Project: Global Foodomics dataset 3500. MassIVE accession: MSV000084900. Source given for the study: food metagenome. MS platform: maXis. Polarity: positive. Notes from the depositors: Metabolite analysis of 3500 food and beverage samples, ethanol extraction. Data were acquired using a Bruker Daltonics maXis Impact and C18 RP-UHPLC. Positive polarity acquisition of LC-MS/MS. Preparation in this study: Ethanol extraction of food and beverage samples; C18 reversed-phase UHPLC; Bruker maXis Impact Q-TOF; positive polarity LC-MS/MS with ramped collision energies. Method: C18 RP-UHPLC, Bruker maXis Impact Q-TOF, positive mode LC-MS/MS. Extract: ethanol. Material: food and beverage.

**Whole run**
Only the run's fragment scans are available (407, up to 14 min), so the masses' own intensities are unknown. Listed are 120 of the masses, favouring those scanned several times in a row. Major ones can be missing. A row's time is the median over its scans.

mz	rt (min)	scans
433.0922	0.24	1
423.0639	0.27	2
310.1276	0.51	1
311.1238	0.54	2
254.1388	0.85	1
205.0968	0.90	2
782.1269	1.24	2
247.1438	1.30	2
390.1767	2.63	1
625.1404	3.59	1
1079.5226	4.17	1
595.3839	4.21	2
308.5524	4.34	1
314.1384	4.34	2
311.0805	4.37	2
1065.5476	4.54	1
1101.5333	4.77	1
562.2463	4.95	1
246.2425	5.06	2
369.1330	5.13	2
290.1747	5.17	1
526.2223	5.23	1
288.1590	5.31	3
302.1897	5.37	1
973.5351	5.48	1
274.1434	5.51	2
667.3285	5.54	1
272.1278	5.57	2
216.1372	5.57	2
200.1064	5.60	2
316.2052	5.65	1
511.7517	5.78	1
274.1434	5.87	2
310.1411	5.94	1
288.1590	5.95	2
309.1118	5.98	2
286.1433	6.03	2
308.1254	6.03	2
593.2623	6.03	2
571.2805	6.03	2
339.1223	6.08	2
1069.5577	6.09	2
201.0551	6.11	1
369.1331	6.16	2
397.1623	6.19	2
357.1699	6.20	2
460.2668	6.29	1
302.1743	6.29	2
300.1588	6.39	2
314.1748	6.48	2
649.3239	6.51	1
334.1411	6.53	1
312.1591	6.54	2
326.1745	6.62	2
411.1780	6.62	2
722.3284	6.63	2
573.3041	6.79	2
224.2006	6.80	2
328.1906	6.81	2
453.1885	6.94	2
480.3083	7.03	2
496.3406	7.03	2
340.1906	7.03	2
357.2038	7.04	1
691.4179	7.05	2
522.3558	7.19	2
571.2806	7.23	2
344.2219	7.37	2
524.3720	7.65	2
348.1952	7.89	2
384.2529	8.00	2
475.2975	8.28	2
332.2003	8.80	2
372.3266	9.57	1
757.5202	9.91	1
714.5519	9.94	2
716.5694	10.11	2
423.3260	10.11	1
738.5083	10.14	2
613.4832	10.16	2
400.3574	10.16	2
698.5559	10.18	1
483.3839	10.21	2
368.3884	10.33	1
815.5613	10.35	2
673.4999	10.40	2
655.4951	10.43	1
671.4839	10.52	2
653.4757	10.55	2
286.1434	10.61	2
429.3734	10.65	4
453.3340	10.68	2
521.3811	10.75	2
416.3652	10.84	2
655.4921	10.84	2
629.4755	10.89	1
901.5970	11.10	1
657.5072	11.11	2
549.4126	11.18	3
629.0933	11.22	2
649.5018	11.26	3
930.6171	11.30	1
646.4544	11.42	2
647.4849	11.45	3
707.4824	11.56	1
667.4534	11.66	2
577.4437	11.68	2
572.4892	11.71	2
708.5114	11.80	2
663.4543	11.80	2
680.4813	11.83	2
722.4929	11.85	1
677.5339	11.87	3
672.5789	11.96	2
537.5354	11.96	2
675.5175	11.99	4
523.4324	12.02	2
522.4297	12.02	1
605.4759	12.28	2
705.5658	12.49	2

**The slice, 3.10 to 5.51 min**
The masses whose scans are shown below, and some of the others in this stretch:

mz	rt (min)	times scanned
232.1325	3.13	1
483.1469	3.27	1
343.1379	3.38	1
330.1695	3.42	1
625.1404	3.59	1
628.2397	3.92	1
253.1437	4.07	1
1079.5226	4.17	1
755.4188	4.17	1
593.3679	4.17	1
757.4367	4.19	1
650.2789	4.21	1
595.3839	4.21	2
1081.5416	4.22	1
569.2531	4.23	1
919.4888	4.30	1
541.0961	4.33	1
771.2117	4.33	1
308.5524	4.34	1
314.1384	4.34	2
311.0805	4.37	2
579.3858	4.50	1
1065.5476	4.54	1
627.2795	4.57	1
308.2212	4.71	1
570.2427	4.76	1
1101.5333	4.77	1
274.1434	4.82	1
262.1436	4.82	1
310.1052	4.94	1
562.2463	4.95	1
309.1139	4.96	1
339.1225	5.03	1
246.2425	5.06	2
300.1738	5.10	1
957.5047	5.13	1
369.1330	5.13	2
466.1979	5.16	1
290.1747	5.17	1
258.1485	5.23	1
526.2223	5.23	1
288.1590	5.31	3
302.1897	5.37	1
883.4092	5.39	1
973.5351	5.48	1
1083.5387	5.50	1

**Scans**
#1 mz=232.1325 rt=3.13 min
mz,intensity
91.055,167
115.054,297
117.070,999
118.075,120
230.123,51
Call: Ion formula C14H18NO2+; adduct and structure open. (p = 0.92).
Annotated peaks:
  117.070: C9H9+ (C5H9NO2 lost)
  115.054: C9H7+ (C5H11NO2 lost)
  91.055: C7H7+ (C7H11NO2 lost)

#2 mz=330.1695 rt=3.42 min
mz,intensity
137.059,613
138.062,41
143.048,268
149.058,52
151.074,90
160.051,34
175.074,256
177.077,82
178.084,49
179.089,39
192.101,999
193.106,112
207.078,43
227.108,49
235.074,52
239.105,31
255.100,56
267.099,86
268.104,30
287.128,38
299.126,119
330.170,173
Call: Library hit: Reticuline; C19H23NO4; [M+H]+; c1c(O)c(OC)cc2c1C(Cc1ccc(OC)c(O)c1)N(C)CC2.
Annotated peaks:
  330.170: C19H24NO4+ (precursor)
  299.126: C18H19O4+ (CH5N lost)
  287.128: C17H19O4+ (C2H5N lost)
  267.099: C17H15O3+
  255.100: C16H15O3+ (C3H9NO lost)
  239.105: C16H15O2+ (C3H9NO2 lost)
  235.074: C16H11O2+
  192.101: C11H14NO2+ (*C1c2cc(O)c(OC)cc2CCN1C)
  175.074: C11H11O2+ (C8H13NO2 lost)
  143.048: C10H7O+ (C9H17NO3 lost)
  137.059: C8H9O2+ (*Cc1ccc(OC)c(O)c1)

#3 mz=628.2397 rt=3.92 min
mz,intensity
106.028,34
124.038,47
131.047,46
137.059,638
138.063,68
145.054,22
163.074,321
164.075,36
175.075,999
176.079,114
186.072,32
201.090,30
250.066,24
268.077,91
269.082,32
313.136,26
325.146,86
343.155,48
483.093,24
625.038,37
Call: Ion formula C32H38NO12+; adduct and structure open. (p = 0.92).
Annotated peaks:
  175.075: C11H11O2+
  163.074: C10H11O2+
  137.059: C8H9O2+
  124.038: C6H6NO2+

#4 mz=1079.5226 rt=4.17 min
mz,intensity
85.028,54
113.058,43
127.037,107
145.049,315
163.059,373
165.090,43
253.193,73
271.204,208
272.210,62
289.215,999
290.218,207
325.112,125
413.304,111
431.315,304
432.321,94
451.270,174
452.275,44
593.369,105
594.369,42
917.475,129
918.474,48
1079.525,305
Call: Ion formula C51H83O24+; adduct and structure open. (p = 1.00).
Candidates for C51H84O25 [M+H-H2O]+, with the chance of each:
  15% C=C(CCC1(O)OC2CC3C4CCC5CC(OC6OC(CO)C(OC7OC(CO)C(O)C(O)C7OC7OC(CO)C(O)C(O)C7O)C(O)C6O)C(O)CC5(C)C4CCC3(C)C2C1C)COC1OC(CO)C(O)C(O)C1O
  6% C=C(CCC1(O)OC2CC3C4CCC5CC(OC6OC(CO)C(OC7OC(CO)C(O)C(O)C7OC7OC(CO)C(O)C(O)C7O)C(O)C6O)CCC5(C)C4CC(O)C3(C)C2C1C)COC1OC(CO)C(O)C(O)C1O
  79% something else
Annotated peaks:
  1079.525: C51H83O24+ (precursor)
  431.315: C27H43O4+
  413.304: C27H41O3+
  325.112: C12H21O10+
  289.215: C19H29O2+
  271.204: C19H27O+
  253.193: C19H25+
  165.090: C10H13O2+
  163.059: C6H11O5+
  145.049: C6H9O4+
  85.028: C4H5O2+

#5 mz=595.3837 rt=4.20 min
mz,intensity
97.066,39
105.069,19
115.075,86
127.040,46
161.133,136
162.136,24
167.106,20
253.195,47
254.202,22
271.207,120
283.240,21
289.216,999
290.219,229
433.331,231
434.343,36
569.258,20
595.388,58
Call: C33H55O9+; most likely C33H54O9 as [M+H]+. No structure assigned. (p = 0.93).
Annotated peaks:
  595.388: C33H55O9+ (precursor)
  433.331: C27H45O4+ (C6H10O5 lost)
  289.216: C19H29O2+
  253.195: C19H25+
  161.133: C12H17+
  115.075: C6H11O2+

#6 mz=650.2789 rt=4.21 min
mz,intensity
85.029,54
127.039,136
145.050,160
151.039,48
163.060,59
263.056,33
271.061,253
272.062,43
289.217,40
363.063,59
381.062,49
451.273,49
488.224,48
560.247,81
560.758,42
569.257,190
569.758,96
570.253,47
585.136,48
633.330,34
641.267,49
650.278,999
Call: Mass differences fit C6H10O5 to 488.224. Small ions: 85.029 C4H5O2+. Formula: undetermined. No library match.

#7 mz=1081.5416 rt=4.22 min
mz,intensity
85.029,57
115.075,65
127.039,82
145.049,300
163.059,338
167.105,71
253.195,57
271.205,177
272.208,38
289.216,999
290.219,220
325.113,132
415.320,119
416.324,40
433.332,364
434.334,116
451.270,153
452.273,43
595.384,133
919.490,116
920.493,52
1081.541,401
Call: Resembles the [M+H-H2O]+ spectrum of Tomatoside A (CC(CCC1(O)OC2CC3C4CCC5CC(OC6OC(CO)C(OC7OC(CO)C(O)C(O)C7OC7OC(CO)C(O)C(O)C7O)C(O)C6O)CCC5(C)C4CCC3(C)C2C1C)COC1OC(CO)C(O)C(O)C1O, m/z 1065.5476); the precursor differs by +O. 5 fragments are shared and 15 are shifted. That gives C51H85O24+. The formula is firmer than the structure.
Annotated peaks:
  1081.541: C51H85O24+ (precursor)
  595.384: C33H55O9+
  433.332: C27H45O4+
  325.113: C12H21O10+
  289.216: C19H29O2+
  271.205: C19H27O+
  163.059: C6H11O5+
  145.049: C6H9O4+
  115.075: C6H11O2+

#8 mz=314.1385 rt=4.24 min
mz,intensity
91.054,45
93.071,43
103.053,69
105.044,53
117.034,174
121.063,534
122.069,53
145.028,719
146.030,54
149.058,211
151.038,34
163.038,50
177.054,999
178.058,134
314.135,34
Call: feruloyltyramine, C18H19NO4, [M+H]+, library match (level 2). SMILES COc1cc(C=CC(=O)NCCc2ccc(O)cc2)ccc1O Isomers are not excluded.
Annotated peaks:
  314.135: C18H20NO4+ (precursor)
  177.054: C10H9O3+ feruloyl acylium
  163.038: C9H7O3+ caffeoyl acylium
  149.058: C9H9O2+ (*C=Cc1ccc(O)c(OC)c1)
  145.028: C9H5O2+ (C9H15NO2 lost)
  117.034: C8H5O+ (C10H15NO3 lost)
  103.053: C8H7+
  91.054: C7H7+ benzyl/tropylium

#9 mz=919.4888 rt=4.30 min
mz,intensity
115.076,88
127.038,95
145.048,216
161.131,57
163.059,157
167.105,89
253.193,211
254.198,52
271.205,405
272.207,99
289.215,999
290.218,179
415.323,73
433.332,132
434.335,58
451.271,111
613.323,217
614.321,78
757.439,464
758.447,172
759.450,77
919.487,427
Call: Ion formula C45H75O19+; adduct and structure open. (p = 0.95). Likely class: Steroids and steroid derivatives.
Annotated peaks:
  919.487: C45H75O19+ (precursor)
  757.439: C39H65O14+ (C6H10O5 lost)
  613.323: C31H49O12+
  433.332: C27H45O4+
  289.215: C19H29O2+
  271.205: C19H27O+
  253.193: C19H25+
  167.105: C10H15O2+
  163.059: C6H11O5+
  161.131: C12H17+
  127.038: C6H7O3+

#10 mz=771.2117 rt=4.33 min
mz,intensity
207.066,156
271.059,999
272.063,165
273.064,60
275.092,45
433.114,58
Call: Ion formula C37H39O18+; adduct and structure open. (p = 0.99).
Annotated peaks:
  433.114: C21H21O10+
  275.092: C15H15O5+
  271.059: C15H11O5+
  207.066: C11H11O4+

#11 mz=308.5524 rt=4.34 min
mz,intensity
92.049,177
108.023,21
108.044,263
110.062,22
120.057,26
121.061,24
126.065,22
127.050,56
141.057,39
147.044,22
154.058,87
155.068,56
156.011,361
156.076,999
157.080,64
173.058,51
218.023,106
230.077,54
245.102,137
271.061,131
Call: Small ions: 108.044 C6H6NO+, 92.049 C6H6N+. Formula: undetermined. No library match.

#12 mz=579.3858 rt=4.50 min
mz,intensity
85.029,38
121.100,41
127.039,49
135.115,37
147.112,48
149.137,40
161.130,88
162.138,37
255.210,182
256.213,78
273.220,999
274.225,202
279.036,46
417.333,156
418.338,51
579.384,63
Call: [M+H]+ of C33H54O8; probably Timosaponin a1, CC1CCC2(OC1)OC1CC3C4CCC5CC(OC6OC(CO)C(O)C(O)C6O)CCC5(C)C4CCC3(C)C1C2C or a near isomer. (p = 0.71).
Candidates, with the chance of each:
  20% Timosaponin a1, CC1CCC2(OC1)OC1CC3C4CCC5CC(OC6OC(CO)C(O)C(O)C6O)CCC5(C)C4CCC3(C)C1C2C as [M+H]+
  7% Asparagoside B, CC(CCC1(O)OC2CC3C4CCC5CC(O)CCC5(C)C4CCC3(C)C2C1C)COC1OC(CO)C(O)C(O)C1O as [M+H-H2O]+
  73% something else
Annotated peaks:
  579.384: C33H55O8+ (precursor)
  417.333: C27H45O3+ (C6H10O5 lost)
  273.220: C19H29O+
  255.210: C19H27+
  127.039: C6H7O3+
  121.100: C9H13+

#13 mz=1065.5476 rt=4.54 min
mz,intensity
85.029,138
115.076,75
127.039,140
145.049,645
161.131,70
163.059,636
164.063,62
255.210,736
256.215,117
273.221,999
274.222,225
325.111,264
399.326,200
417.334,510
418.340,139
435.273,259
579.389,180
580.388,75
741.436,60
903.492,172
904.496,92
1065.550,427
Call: [M+H-H2O]+ of C51H86O24: Tomatoside A, CC(CCC1(O)OC2CC3C4CCC5CC(OC6OC(CO)C(OC7OC(CO)C(O)C(O)C7OC7OC(CO)C(O)C(O)C7O)C(O)C6O)CCC5(C)C4CCC3(C)C2C1C)COC1OC(CO)C(O)C(O)C1O, or an isomer much like it. (p = 0.97). Likely class: Steroids and steroid derivatives.
Annotated peaks:
  1065.550: C51H85O23+ (precursor)
  903.492: C45H75O18+ (C6H10O5 lost)
  741.436: C39H65O13+
  435.273: C25H39O6+
  417.334: C27H45O3+
  399.326: C27H43O2+
  325.111: C12H21O10+
  273.221: C19H29O+
  255.210: C19H27+
  163.059: C6H11O5+
  145.049: C6H9O4+
  127.039: C6H7O3+

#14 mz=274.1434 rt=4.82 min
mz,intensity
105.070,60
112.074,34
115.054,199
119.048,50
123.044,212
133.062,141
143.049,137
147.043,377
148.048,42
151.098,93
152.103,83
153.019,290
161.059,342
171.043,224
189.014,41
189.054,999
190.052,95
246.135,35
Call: Ion formula C16H20NO3+; adduct and structure open. (p = 1.00).
Annotated peaks:
  189.054: C11H9O3+ (C5H11N lost)
  171.043: C11H7O2+ (C5H13NO lost)
  161.059: C10H9O2+ (C6H11NO lost)
  147.043: C9H7O2+ (C7H13NO lost)
  143.049: C10H7O+ (C6H13NO2 lost)
  123.044: C7H7O2+ (C9H13NO lost)
  119.048: C8H7O+ (C8H13NO2 lost)
  115.054: C9H7+ (C7H13NO3 lost)
  105.070: C8H9+ (C8H11NO3 lost)

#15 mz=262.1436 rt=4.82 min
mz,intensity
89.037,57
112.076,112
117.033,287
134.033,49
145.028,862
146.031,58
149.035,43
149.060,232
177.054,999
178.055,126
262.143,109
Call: [M+H]+ of C15H19NO3, probably COc1cc(C=CC(=O)N2CCCCC2)ccc1O. (p = 0.71).
Candidates for C15H19NO3 [M+H]+, with the chance of each:
  71% COc1cc(C=CC(=O)N2CCCCC2)ccc1O
  29% something else
Annotated peaks:
  262.143: C15H20NO3+ (precursor)
  177.054: C10H9O3+ feruloyl acylium
  149.060: C9H9O2+ (*C=Cc1ccc(O)c(OC)c1)
  145.028: C9H5O2+ (C6H15NO lost)
  117.033: C8H5O+ (C7H15NO2 lost)
  112.076: C6H10NO+ (*C(=O)N1CCCCC1)
  89.037: C7H5+ (C8H15NO3 lost)

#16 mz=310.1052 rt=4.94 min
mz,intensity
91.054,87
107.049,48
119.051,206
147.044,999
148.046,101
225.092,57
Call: Best ion formula, uncertain: C16H17NNaO4+. This ion alone may not settle the call. (p = 0.62).
Annotated peaks:
  147.044: C9H7O2+ (C7H10NNaO2 lost)
  107.049: C7H7O+
  91.054: C7H7+

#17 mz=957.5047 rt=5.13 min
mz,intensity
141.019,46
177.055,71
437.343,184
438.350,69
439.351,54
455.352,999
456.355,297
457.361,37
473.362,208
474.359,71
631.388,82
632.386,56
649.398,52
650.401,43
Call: C48H77O19+; most likely C48H76O19 as [M+H]+. No structure assigned. (p = 0.98).
Annotated peaks:
  649.398: C29H61O15+
  631.388: C29H59O14+
  473.362: C30H49O4+
  455.352: C30H47O3+
  177.055: C10H9O3+

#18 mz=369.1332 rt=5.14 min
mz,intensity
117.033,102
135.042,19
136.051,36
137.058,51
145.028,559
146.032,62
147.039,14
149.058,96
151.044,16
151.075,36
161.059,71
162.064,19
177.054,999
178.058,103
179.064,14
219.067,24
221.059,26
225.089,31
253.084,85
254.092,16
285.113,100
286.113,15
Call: curcumin, C21H20O6, [M+H]+, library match (level 2). SMILES c1(OC)cc(C=CC(=O)CC(=O)C=Cc2ccc(O)c(OC)c2)ccc1O The isomer COc1cc(C=CC(=O)C=C(O)C=Cc2ccc(O)c(OC)c2)ccc1O fits about as well.
Annotated peaks:
  285.113: C17H17O4+ (C4H4O2 lost)
  253.084: C16H13O3+ (C5H8O3 lost)
  225.089: C15H13O2+ (C6H8O4 lost)
  221.059: C15H9O2+ (C6H12O4 lost)
  177.054: C10H9O3+ (C11H12O3 lost)
  161.059: C10H9O2+
  151.075: C9H11O2+
  149.058: C9H9O2+
  145.028: C9H5O2+
  137.058: C8H9O2+
  117.033: C8H5O+

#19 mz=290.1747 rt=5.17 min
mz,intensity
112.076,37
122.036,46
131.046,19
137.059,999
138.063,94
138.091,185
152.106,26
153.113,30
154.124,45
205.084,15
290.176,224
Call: Ion formula C17H24NO3+; adduct and structure open. (p = 0.99). Likely class: Phenols.
Annotated peaks:
  290.176: C17H24NO3+ (precursor)
  138.091: C8H12NO+ (C9H12O2 lost)
  137.059: C8H9O2+ (C9H15NO lost)

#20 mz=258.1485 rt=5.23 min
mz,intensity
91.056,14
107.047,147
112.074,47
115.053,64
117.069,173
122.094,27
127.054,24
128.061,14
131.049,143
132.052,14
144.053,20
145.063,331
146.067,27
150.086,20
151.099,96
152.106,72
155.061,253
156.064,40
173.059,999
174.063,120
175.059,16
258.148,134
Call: Ion formula C16H20NO2+; adduct and structure open. (p = 1.00).
Annotated peaks:
  258.148: C16H20NO2+ (precursor)
  173.059: C11H9O2+ (C5H11N lost)
  152.106: C9H14NO+ (C7H6O lost)
  131.049: C9H7O+ (C7H13NO lost)
  117.069: C9H9+ (C7H11NO2 lost)
  115.053: C9H7+ (C7H13NO2 lost)
  112.074: C6H10NO+ (C10H10O lost)

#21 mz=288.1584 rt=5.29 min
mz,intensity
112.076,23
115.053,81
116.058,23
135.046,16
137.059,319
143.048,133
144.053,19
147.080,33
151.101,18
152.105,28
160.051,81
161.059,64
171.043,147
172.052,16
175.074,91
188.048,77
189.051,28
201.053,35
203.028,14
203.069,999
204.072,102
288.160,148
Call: Ion formula C17H22NO3+; adduct and structure open. (p = 1.00).
Annotated peaks:
  288.160: C17H22NO3+ (precursor)
  203.069: C12H11O3+ (C5H11N lost)
  171.043: C11H7O2+ (C6H15NO lost)
  161.059: C10H9O2+ (C7H13NO lost)
  143.048: C10H7O+ (C7H15NO2 lost)
  137.059: C8H9O2+ (C9H13NO lost)
  115.053: C9H7+ (C8H15NO3 lost)

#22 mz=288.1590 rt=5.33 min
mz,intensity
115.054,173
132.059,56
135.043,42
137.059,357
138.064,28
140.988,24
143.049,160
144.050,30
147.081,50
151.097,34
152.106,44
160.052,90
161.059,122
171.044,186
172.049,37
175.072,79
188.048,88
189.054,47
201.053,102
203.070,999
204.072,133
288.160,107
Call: Ion formula C17H22NO3+; adduct and structure open. (p = 1.00).
Annotated peaks:
  288.160: C17H22NO3+ (precursor)
  203.070: C12H11O3+ (C5H11N lost)
  201.053: C12H9O3+ (C5H13N lost)
  189.054: C11H9O3+ (C6H13N lost)
  171.044: C11H7O2+ (C6H15NO lost)
  161.059: C10H9O2+ (C7H13NO lost)
  152.106: C9H14NO+ (C8H8O2 lost)
  143.049: C10H7O+ (C7H15NO2 lost)
  137.059: C8H9O2+ (C9H13NO lost)
  135.043: C8H7O2+ (C9H15NO lost)
  115.054: C9H7+ (C8H15NO3 lost)

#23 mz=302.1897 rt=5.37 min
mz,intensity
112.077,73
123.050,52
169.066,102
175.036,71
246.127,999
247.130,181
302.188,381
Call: Mass differences fit C4H8 to 246.127. Tentative formulas, best first: C22H24N+ 0.38. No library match.

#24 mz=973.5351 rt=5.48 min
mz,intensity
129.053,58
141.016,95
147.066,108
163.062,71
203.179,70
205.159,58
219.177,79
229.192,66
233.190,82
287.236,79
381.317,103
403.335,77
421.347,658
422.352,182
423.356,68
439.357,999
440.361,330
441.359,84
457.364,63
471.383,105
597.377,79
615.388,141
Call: C49H81O19+; most likely C49H80O19 as [M+H]+. No structure assigned. (p = 0.98).
Annotated peaks:
  615.388: C36H55O8+
  597.377: C36H53O7+
  471.383: C31H51O3+
  457.364: C30H49O3+
  439.357: C30H47O2+
  421.347: C30H45O+
  403.335: C30H43+
  287.236: C20H31O+
  233.190: C16H25O+
  205.159: C14H21O+
  203.179: C15H23+

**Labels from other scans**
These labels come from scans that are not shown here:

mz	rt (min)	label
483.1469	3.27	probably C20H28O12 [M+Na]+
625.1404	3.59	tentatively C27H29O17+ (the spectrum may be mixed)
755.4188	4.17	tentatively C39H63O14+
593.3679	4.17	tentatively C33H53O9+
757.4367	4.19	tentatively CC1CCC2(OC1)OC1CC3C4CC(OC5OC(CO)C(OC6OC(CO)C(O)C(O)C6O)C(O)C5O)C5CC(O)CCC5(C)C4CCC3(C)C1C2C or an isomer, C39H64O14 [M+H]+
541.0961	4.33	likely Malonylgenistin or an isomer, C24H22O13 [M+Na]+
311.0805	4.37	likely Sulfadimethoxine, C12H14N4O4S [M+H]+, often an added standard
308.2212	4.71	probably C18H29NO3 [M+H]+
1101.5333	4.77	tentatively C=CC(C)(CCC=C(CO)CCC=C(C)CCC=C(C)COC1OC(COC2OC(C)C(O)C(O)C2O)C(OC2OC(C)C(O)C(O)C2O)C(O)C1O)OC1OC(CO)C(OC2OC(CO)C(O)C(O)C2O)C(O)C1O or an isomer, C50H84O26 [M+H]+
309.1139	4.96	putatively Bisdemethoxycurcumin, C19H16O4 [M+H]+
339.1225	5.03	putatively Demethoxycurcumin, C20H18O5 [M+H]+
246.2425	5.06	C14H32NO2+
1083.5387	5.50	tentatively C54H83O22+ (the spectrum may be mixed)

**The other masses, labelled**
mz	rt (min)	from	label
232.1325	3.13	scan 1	C14H18NO2+
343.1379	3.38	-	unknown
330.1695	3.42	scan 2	putatively Reticuline, C19H23NO4 [M+H]+
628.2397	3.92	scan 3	C32H38NO12+
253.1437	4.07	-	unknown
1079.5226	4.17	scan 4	C51H83O24+
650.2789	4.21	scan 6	unknown
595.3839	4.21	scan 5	probably C33H54O9 [M+H]+
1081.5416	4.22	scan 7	C51H85O24+
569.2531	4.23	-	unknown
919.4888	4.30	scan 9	C45H75O19+
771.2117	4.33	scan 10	C37H39O18+
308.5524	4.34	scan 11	unknown
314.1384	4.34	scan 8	putatively feruloyltyramine, C18H19NO4 [M+H]+
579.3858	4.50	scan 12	likely Timosaponin a1 or an isomer, C33H54O8 [M+H]+
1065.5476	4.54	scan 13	Tomatoside A or an isomer, C51H86O24 [M+H-H2O]+
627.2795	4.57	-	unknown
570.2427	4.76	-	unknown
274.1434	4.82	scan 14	C16H20NO3+
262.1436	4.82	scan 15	likely COc1cc(C=CC(=O)N2CCCCC2)ccc1O, C15H19NO3 [M+H]+
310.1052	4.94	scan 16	tentatively C16H17NNaO4+
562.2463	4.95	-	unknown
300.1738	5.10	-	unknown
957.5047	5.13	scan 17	probably C48H76O19 [M+H]+
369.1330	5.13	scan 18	putatively curcumin or an isomer, C21H20O6 [M+H]+
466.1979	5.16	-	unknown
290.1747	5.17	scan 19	C17H24NO3+
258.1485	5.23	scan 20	C16H20NO2+
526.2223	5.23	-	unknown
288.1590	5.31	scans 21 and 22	C17H22NO3+
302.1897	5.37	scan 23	unknown
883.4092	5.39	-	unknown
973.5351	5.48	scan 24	probably C49H80O19 [M+H]+